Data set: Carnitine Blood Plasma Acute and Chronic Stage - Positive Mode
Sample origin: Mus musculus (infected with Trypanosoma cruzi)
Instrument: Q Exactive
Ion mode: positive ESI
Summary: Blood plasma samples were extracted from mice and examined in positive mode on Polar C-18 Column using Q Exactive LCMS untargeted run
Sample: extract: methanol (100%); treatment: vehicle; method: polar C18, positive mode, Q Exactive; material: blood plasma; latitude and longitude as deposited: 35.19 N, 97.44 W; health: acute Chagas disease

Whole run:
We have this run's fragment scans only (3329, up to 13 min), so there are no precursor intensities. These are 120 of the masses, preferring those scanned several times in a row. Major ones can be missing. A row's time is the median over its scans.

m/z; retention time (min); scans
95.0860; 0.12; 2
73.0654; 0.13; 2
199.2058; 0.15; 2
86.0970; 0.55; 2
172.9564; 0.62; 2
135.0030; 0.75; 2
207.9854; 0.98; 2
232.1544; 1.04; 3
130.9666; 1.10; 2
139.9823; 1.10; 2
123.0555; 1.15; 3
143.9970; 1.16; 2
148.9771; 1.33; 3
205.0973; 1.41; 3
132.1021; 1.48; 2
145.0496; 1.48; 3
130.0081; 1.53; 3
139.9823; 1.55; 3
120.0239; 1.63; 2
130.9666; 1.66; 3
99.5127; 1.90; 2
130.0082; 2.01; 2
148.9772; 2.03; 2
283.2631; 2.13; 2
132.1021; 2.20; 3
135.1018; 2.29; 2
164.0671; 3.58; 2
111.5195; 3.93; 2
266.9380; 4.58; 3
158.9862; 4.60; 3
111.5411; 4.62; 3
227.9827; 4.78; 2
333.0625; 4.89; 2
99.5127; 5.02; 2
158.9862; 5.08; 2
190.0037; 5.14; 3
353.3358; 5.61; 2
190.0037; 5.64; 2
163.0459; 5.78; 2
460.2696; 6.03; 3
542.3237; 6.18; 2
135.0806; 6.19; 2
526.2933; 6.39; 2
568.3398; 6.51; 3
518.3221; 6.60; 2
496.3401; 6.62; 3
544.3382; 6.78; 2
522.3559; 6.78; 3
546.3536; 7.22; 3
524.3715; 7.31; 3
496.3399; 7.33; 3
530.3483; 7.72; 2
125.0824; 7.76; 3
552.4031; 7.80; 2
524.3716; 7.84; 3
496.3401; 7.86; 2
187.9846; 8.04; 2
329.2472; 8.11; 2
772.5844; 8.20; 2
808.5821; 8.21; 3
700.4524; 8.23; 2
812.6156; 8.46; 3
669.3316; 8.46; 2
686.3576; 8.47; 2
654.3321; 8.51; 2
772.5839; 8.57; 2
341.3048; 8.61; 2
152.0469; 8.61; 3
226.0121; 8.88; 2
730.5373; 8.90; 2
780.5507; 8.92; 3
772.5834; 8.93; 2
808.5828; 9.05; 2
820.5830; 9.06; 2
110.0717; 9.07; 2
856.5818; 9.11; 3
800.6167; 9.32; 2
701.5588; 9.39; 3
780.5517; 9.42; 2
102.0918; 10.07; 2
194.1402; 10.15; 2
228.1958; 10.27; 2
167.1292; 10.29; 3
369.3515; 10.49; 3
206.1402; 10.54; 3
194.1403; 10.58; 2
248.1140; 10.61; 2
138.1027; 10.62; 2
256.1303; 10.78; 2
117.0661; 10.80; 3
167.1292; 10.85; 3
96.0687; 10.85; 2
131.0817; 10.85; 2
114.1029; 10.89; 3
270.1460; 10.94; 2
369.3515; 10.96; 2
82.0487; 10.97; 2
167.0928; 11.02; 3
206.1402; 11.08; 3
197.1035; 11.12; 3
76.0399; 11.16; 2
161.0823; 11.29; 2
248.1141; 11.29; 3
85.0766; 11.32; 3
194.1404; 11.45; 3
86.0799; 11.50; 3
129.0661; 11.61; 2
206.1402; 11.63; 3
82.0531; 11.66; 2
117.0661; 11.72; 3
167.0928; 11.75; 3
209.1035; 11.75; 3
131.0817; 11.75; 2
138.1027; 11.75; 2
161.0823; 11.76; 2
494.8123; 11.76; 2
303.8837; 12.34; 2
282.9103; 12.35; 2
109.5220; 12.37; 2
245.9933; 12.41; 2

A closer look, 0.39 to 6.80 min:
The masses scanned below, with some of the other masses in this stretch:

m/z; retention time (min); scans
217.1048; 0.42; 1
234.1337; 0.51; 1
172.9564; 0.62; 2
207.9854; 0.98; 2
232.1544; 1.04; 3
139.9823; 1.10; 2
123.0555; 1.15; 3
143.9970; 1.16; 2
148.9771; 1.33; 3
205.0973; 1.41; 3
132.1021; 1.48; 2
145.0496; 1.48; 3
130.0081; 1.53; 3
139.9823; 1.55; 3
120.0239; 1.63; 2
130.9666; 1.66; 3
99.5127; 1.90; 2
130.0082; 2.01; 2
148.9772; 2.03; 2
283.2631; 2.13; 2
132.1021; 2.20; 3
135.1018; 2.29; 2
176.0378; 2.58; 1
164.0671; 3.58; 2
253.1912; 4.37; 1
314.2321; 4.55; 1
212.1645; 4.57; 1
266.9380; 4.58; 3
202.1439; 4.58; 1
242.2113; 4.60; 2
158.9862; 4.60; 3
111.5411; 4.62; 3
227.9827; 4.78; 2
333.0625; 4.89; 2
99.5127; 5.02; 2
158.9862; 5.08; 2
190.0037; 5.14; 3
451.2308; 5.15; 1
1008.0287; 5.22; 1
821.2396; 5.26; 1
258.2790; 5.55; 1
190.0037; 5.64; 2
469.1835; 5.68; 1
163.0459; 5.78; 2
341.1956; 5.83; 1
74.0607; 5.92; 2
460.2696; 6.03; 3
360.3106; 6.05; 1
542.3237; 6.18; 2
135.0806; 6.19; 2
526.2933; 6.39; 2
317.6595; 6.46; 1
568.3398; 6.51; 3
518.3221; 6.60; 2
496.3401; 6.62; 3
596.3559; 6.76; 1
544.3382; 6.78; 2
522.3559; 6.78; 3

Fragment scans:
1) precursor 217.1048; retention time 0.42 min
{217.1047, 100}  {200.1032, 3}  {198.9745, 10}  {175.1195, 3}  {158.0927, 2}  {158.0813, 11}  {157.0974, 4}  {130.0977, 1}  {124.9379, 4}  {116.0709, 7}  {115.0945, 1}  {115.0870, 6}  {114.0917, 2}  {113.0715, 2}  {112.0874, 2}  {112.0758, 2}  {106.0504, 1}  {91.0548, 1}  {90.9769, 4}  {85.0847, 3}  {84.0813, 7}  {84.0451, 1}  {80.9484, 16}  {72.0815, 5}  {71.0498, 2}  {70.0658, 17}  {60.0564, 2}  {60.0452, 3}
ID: Likely inorganic or metal-containing ion. A better scan would help confirm this. (p = 0.78)

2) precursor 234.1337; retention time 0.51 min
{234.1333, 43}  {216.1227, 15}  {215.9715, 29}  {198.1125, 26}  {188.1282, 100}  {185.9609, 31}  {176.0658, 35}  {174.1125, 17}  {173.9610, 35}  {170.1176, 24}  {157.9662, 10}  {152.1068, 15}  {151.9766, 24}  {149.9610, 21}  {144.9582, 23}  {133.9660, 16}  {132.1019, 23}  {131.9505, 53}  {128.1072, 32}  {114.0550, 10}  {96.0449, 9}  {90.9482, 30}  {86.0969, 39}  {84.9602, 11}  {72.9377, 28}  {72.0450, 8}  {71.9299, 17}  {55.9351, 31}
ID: Ion formula C10H20NO5+; adduct and structure open. A better scan would help confirm this. Some main peaks are unassigned, so the spectrum may be mixed.

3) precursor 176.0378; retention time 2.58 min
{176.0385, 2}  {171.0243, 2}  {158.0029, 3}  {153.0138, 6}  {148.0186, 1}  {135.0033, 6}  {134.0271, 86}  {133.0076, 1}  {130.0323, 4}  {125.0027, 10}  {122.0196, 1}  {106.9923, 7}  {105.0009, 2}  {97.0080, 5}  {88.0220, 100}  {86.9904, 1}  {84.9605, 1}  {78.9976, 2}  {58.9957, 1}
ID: [M+H]+ of C6H9NO3S, probably CC(=O)N1CSCC1C(=O)O. (p = 0.79).
Peak assignments: m/z 88.0220 C3H6NS+ (loss of C3H4O3) | m/z 130.0323 C5H8NOS+ (loss of CH2O2) | m/z 134.0271 C4H8NO2S+ (loss of C2H2O) | m/z 176.0385 C6H10NO3S+ precursor
Structure candidates for C6H9NO3S [M+H]+, most likely first: CC(=O)N1CSCC1C(=O)O, p=79% | not listed, p=21%

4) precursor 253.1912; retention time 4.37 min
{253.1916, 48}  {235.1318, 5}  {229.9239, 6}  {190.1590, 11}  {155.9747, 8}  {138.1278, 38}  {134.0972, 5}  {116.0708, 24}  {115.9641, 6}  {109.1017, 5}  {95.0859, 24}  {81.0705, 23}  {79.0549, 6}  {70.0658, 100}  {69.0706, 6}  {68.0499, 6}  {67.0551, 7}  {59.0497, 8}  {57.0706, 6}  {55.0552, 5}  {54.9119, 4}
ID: Tentative composition C14H25N2O2+. (p = 0.74).
Peak assignments: m/z 55.0552 C4H7+ | m/z 57.0706 C4H9+ | m/z 59.0497 C3H7O+ | m/z 67.0551 C5H7+ | m/z 68.0499 C4H6N+ | m/z 69.0706 C5H9+ | m/z 70.0658 C4H8N+ | m/z 79.0549 C6H7+ | m/z 81.0705 C6H9+ | m/z 95.0859 C7H11+ | m/z 109.1017 C8H13+ | m/z 116.0708 C5H10NO2+ | m/z 134.0972 C9H12N+ | m/z 138.1278 C9H16N+ | m/z 190.1590 C13H20N+ (loss of CH5NO2) | m/z 253.1916 C14H25N2O2+ precursor

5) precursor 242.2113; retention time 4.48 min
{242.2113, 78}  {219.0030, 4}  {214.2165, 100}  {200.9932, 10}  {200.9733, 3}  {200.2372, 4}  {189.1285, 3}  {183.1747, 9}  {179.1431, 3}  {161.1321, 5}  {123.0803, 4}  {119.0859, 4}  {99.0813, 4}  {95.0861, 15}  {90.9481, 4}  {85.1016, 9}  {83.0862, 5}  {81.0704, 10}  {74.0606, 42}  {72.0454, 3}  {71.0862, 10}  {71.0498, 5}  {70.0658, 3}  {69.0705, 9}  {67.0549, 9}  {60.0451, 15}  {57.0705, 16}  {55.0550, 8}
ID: Tentative composition C14H28NO2+. (p = 0.88).
Peak assignments: m/z 55.0550 C4H7+ | m/z 57.0705 C4H9+ | m/z 60.0451 C2H6NO+ | m/z 67.0549 C5H7+ | m/z 69.0705 C5H9+ | m/z 71.0498 C4H7O+ | m/z 71.0862 C5H11+ | m/z 74.0606 C3H8NO+ | m/z 81.0704 C6H9+ | m/z 83.0862 C6H11+ | m/z 85.1016 C6H13+ | m/z 95.0861 C7H11+ | m/z 161.1321 C12H17+ | m/z 183.1747 C12H23O+ (loss of C2H5NO) | m/z 214.2165 C13H28NO+ (loss of CO) | m/z 242.2113 C14H28NO2+ precursor

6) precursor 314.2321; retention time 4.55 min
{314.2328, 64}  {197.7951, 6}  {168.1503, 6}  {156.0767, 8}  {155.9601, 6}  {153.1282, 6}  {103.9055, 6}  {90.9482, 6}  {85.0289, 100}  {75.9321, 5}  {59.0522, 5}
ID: Tentative composition C17H32NO4+. (p = 0.62).
Peak assignments: m/z 85.0289 C4H5O2+ | m/z 153.1282 C10H17O+ | m/z 314.2328 C17H32NO4+ precursor

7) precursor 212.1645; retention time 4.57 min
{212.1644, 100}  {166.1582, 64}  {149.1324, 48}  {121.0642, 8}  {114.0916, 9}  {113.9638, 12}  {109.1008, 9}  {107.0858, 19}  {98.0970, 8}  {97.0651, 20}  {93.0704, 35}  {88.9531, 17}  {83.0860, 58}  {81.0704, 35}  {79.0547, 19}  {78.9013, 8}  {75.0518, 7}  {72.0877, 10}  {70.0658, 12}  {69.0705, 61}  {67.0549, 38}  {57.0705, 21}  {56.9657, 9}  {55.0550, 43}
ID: Ion formula C12H22NO2+; adduct and structure open. (p = 1.00).
Peak assignments: m/z 55.0550 C4H7+ | m/z 57.0705 C4H9+ | m/z 67.0549 C5H7+ | m/z 69.0705 C5H9+ | m/z 70.0658 C4H8N+ | m/z 79.0547 C6H7+ | m/z 81.0704 C6H9+ | m/z 83.0860 C6H11+ | m/z 93.0704 C7H9+ | m/z 97.0651 C6H9O+ | m/z 98.0970 C6H12N+ | m/z 107.0858 C8H11+ | m/z 109.1008 C8H13+ | m/z 114.0916 C6H12NO+ (loss of C6H10O) | m/z 149.1324 C11H17+ (loss of CH5NO2) | m/z 212.1644 C12H22NO2+ precursor

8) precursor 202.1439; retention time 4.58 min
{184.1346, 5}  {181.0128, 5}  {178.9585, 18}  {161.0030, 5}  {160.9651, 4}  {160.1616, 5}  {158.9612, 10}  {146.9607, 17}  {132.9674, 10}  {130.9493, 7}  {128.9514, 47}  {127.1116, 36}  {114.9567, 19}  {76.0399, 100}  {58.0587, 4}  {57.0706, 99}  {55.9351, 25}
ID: Tentative composition C10H20NO3+. This spectrum alone may not be enough to confirm it. (p = 0.82).
Peak assignments: m/z 57.0706 C4H9+ | m/z 76.0399 C2H6NO2+ | m/z 127.1116 C8H15O+ (loss of C2H5NO2) | m/z 184.1346 C10H18NO2+ (loss of H2O)
Structure candidates for C10H19NO3 [M+H]+, most likely first: Capryloylglycine, CCCCCCCC(=O)NCC(=O)O, p=54% | not listed, p=46%

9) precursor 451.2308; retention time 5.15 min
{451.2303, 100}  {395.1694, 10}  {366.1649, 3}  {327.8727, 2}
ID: Tentative composition C22H36NaO8+. (p = 0.88).
Peak assignments: m/z 366.1649 C17H27NaO7+• | m/z 395.1694 C18H28NaO8+ (loss of C4H8) | m/z 451.2303 C22H36NaO8+ precursor

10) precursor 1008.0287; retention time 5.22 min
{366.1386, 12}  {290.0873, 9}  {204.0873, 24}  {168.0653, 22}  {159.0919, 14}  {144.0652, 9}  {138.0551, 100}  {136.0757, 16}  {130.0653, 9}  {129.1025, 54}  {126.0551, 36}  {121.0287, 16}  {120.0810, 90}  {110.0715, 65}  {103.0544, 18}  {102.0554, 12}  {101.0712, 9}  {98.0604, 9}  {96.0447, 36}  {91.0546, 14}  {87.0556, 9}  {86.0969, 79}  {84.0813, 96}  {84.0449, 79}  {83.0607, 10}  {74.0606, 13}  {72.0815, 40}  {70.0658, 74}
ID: Small ions: 159.0919 C10H11N2+, 130.0653 C9H8N+, 129.1025 C6H13N2O+, 126.0551 C6H8NO2+, 120.0810 C8H10N+, 110.0715 C5H8N3+, 103.0544 C8H7+, 102.0554 C4H8NO2+, 101.0712 C4H9N2O+, 98.0604 C5H8NO+, 96.0447 C5H6NO+, 91.0546 C7H7+, 87.0556 C3H7N2O+, 86.0969 C5H12N+, 84.0813 C5H10N+, 84.0449 C4H6NO+, 83.0607 C4H7N2+, 74.0606 C3H8NO+, 72.0815 C4H10N+, 70.0658 C4H8N+. Possible markers: 120.0810 (phenylalanine immonium), 110.0715 (histidine immonium), 86.0969 (leucine or isoleucine immonium). No confident formula. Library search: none.

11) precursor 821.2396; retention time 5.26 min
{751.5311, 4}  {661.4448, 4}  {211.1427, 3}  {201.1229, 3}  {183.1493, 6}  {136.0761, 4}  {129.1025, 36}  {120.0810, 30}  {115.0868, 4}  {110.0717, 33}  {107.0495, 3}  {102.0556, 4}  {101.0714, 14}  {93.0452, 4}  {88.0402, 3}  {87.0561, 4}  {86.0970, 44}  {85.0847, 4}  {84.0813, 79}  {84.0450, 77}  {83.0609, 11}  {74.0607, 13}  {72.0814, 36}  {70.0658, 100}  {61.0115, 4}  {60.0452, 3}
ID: Small ions: 129.1025 C6H13N2O+, 120.0810 C8H10N+, 110.0717 C5H8N3+, 101.0714 C4H9N2O+, 86.0970 C5H12N+, 84.0813 C5H10N+, 84.0450 C4H6NO+, 83.0609 C4H7N2+, 74.0607 C3H8NO+, 72.0814 C4H10N+, 70.0658 C4H8N+. Possible markers: 120.0810 (phenylalanine immonium), 110.0717 (histidine immonium), 86.0970 (leucine or isoleucine immonium). No confident formula. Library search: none.

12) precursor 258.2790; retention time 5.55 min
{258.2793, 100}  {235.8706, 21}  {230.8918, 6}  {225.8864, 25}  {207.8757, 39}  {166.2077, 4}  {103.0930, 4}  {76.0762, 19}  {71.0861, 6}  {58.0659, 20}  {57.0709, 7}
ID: Tentative composition C16H36NO+.

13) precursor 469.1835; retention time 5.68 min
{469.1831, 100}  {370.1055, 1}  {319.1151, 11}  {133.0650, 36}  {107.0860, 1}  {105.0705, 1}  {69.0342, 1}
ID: Tentative composition C24H30NaO8+. (p = 0.54).
Peak assignments: m/z 133.0650 C9H9O+ | m/z 319.1151 C15H20NaO6+ | m/z 469.1831 C24H30NaO8+ precursor

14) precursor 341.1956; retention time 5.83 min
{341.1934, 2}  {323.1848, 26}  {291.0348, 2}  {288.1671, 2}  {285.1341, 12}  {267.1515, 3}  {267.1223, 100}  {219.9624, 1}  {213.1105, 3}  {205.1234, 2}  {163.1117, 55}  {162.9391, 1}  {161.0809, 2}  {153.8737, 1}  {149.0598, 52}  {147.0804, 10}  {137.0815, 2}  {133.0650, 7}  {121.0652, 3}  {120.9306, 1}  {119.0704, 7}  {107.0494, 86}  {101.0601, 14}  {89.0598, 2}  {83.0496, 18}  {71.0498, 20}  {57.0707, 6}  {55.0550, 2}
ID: Ion C18H29O6+, likely [M+H]+ of C18H28O6; structure open. (p = 1.00).
Peak assignments: m/z 57.0707 C4H9+ | m/z 71.0498 C4H7O+ | m/z 83.0496 C5H7O+ | m/z 101.0601 C5H9O2+ | m/z 107.0494 C7H7O+ | m/z 119.0704 C5H11O3+ | m/z 133.0650 C9H9O+ | m/z 147.0804 C10H11O+ | m/z 149.0598 C9H9O2+ | m/z 163.1117 C11H15O+ | m/z 285.1341 C14H21O6+ (loss of C4H8) | m/z 341.1934 C18H29O6+ precursor
Structure candidates for C18H28O6 [M+H]+, most likely first: CC(C)(C)c1cc(CCC(=O)OCC(CO)(CO)CO)ccc1O (in silico), p=21% | not listed, p=79%

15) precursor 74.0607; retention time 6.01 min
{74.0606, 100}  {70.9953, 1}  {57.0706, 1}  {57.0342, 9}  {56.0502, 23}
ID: Tentative composition C3H8NO+. (p = 0.89).
Peak assignments: m/z 56.0502 C3H6N+ (loss of H2O) | m/z 57.0342 C3H5O+ (loss of NH3) | m/z 74.0606 C3H8NO+ precursor
Structure candidates for C3H7NO [M+H]+, most likely first: 2-aminoprop-2-en-1-ol, C=C(N)CO, p=15% | N-Methylacetamide, CNC(C)=O, p=11% | Propanamide, CCC(N)=O, p=9% | 3-aminoprop-2-en-1-ol, NC=CCO, p=8% | Aminoacetone, CC(=O)CN, p=7% | not listed, p=50%

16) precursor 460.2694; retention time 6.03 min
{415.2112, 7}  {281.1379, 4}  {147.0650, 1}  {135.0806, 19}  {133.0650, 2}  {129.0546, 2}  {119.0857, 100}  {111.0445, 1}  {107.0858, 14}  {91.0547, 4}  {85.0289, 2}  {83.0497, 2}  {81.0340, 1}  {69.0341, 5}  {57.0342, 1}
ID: Tentative composition C26H38NO6+. A better scan would help confirm this. (p = 0.85).
Peak assignments: m/z 69.0341 C4H5O+ | m/z 91.0547 C7H7+ | m/z 107.0858 C8H11+ | m/z 119.0857 C9H11+ | m/z 135.0806 C9H11O+ | m/z 415.2112 C24H31O6+ (loss of C2H7N)

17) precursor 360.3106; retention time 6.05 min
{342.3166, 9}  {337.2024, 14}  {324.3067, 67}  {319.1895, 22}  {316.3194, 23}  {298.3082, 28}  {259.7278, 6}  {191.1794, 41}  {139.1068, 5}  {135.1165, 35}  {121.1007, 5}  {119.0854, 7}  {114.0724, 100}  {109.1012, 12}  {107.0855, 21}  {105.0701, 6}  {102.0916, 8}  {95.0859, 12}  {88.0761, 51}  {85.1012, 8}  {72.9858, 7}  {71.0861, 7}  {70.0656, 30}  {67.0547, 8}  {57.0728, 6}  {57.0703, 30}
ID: Ion formula C20H42NO4+; adduct and structure open. A better scan would help confirm this.

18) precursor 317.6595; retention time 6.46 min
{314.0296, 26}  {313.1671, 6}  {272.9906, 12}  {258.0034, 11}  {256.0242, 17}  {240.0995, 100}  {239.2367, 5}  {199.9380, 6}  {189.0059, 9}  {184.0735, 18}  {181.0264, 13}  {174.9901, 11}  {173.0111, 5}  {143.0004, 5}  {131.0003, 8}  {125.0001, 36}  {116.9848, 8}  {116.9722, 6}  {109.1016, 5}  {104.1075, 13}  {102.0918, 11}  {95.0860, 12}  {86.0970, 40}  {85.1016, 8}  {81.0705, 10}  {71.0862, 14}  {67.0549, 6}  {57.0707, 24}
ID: Small ions: 109.1016 C8H13+, 104.1075 C5H14NO+, 102.0918 C5H12NO+, 95.0860 C7H11+, 86.0970 C5H12N+, 85.1016 C6H13+, 81.0705 C6H9+, 71.0862 C5H11+, 67.0549 C5H7+, 57.0707 C4H9+. No confident formula. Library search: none.

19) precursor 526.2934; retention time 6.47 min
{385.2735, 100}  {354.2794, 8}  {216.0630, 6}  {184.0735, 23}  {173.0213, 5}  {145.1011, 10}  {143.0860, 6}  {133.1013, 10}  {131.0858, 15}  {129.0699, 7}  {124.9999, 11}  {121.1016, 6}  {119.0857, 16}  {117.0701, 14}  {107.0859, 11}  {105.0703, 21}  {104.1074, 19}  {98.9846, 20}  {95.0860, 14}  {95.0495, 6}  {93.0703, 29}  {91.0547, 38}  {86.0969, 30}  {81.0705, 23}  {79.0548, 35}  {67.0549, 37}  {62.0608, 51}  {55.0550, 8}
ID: Ion formula C27H45NO7P+; adduct and structure open. (p = 1.00).
Peak assignments: m/z 55.0550 C4H7+ | m/z 62.0608 C2H8NO+ | m/z 67.0549 C5H7+ | m/z 79.0548 C6H7+ | m/z 81.0705 C6H9+ | m/z 86.0969 C5H12N+ | m/z 91.0547 C7H7+ | m/z 93.0703 C7H9+ | m/z 95.0495 C6H7O+ | m/z 95.0860 C7H11+ | m/z 98.9846 H4O4P+ | m/z 104.1074 C5H14NO+ | m/z 105.0703 C8H9+ | m/z 107.0859 C8H11+ | m/z 117.0701 C9H9+ | m/z 119.0857 C9H11+ | m/z 121.1016 C9H13+ | m/z 124.9999 C2H6O4P+ | m/z 129.0699 C10H9+ | m/z 131.0858 C10H11+ | m/z 133.1013 C10H13+ | m/z 143.0860 C11H11+ | m/z 145.1011 C11H13+ | m/z 173.0213 C3H10O6P+ | m/z 184.0735 C5H15NO4P+ | m/z 216.0630 C5H15NO6P+

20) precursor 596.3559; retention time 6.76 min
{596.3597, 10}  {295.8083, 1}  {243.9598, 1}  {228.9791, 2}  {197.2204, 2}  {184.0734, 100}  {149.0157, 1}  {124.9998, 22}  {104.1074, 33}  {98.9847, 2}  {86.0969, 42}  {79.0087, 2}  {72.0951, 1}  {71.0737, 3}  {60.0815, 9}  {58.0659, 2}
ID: Likely the lipid PC 20:1;O2 (C28H54NO10P, [M+H]+). (p = 0.80).
Peak assignments: m/z 60.0815 C3H10N+ | m/z 86.0969 C5H12N+ | m/z 104.1074 C5H14NO+ | m/z 124.9998 C2H6O4P+ | m/z 184.0734 C5H15NO4P+ | m/z 596.3597 C28H55NO10P+ precursor

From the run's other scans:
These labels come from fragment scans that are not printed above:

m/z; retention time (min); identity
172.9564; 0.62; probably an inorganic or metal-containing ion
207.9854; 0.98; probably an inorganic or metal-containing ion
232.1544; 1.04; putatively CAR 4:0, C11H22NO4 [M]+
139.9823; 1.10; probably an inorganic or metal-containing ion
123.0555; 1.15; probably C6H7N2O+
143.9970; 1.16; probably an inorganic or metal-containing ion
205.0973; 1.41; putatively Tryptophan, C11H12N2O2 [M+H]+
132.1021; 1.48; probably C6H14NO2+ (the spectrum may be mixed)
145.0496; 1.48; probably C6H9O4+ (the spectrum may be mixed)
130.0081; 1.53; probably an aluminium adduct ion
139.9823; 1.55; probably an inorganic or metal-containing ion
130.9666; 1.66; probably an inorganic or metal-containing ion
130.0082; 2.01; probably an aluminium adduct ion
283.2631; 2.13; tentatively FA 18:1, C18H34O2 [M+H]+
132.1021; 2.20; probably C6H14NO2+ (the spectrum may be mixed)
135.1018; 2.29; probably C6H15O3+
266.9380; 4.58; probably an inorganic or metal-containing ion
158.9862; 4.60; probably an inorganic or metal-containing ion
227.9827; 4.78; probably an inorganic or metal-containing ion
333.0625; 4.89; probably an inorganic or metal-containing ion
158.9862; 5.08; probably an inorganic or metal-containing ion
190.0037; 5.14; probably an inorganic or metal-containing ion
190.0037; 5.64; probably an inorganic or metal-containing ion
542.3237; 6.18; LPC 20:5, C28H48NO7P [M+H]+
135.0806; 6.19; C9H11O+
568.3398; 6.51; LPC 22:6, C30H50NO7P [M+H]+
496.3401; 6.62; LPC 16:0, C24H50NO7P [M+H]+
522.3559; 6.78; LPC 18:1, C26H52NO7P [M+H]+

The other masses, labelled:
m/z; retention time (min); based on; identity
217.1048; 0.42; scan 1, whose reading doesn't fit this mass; unknown
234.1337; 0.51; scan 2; probably C10H20NO5+ (the spectrum may be mixed)
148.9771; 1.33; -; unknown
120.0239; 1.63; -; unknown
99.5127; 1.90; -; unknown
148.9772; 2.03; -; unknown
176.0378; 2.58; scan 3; likely CC(=O)N1CSCC1C(=O)O, C6H9NO3S [M+H]+
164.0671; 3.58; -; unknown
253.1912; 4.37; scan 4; tentatively C14H25N2O2+
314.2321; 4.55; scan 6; tentatively C17H32NO4+
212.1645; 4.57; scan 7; C12H22NO2+
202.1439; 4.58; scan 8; tentatively C10H20NO3+
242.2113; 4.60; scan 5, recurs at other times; tentatively C14H28NO2+ (perhaps background, or a peak's tail)
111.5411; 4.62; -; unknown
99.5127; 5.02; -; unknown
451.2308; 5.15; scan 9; tentatively C22H36NaO8+
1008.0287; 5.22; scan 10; unknown
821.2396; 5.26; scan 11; unknown
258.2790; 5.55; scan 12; tentatively C16H36NO+
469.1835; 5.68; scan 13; tentatively C24H30NaO8+
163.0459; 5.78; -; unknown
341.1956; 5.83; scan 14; probably C18H28O6 [M+H]+
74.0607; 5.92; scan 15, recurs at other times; tentatively C3H8NO+ (perhaps background, or a peak's tail)
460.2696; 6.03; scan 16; tentatively C26H38NO6+
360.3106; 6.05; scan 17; probably C20H42NO4+
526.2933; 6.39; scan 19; C27H45NO7P+
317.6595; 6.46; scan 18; unknown
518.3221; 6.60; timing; probably [M+Na]+ of the molecule that gives 496.3401 (LPC 16:0)
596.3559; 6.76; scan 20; likely PC 20:1;O2, C28H54NO10P [M+H]+
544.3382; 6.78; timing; probably [M+Na]+ of the molecule that gives 522.3559 (LPC 18:1)

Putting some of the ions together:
- At 6.62 min, 2 masses probably come from one molecule, LPC 16:0 (C24H50NO7P): 496.3401 [M+H]+ and 518.3221 [M+Na]+.
- At 6.78 min, 2 masses probably come from one molecule, LPC 18:1 (C26H52NO7P): 522.3559 [M+H]+ and 544.3382 [M+Na]+.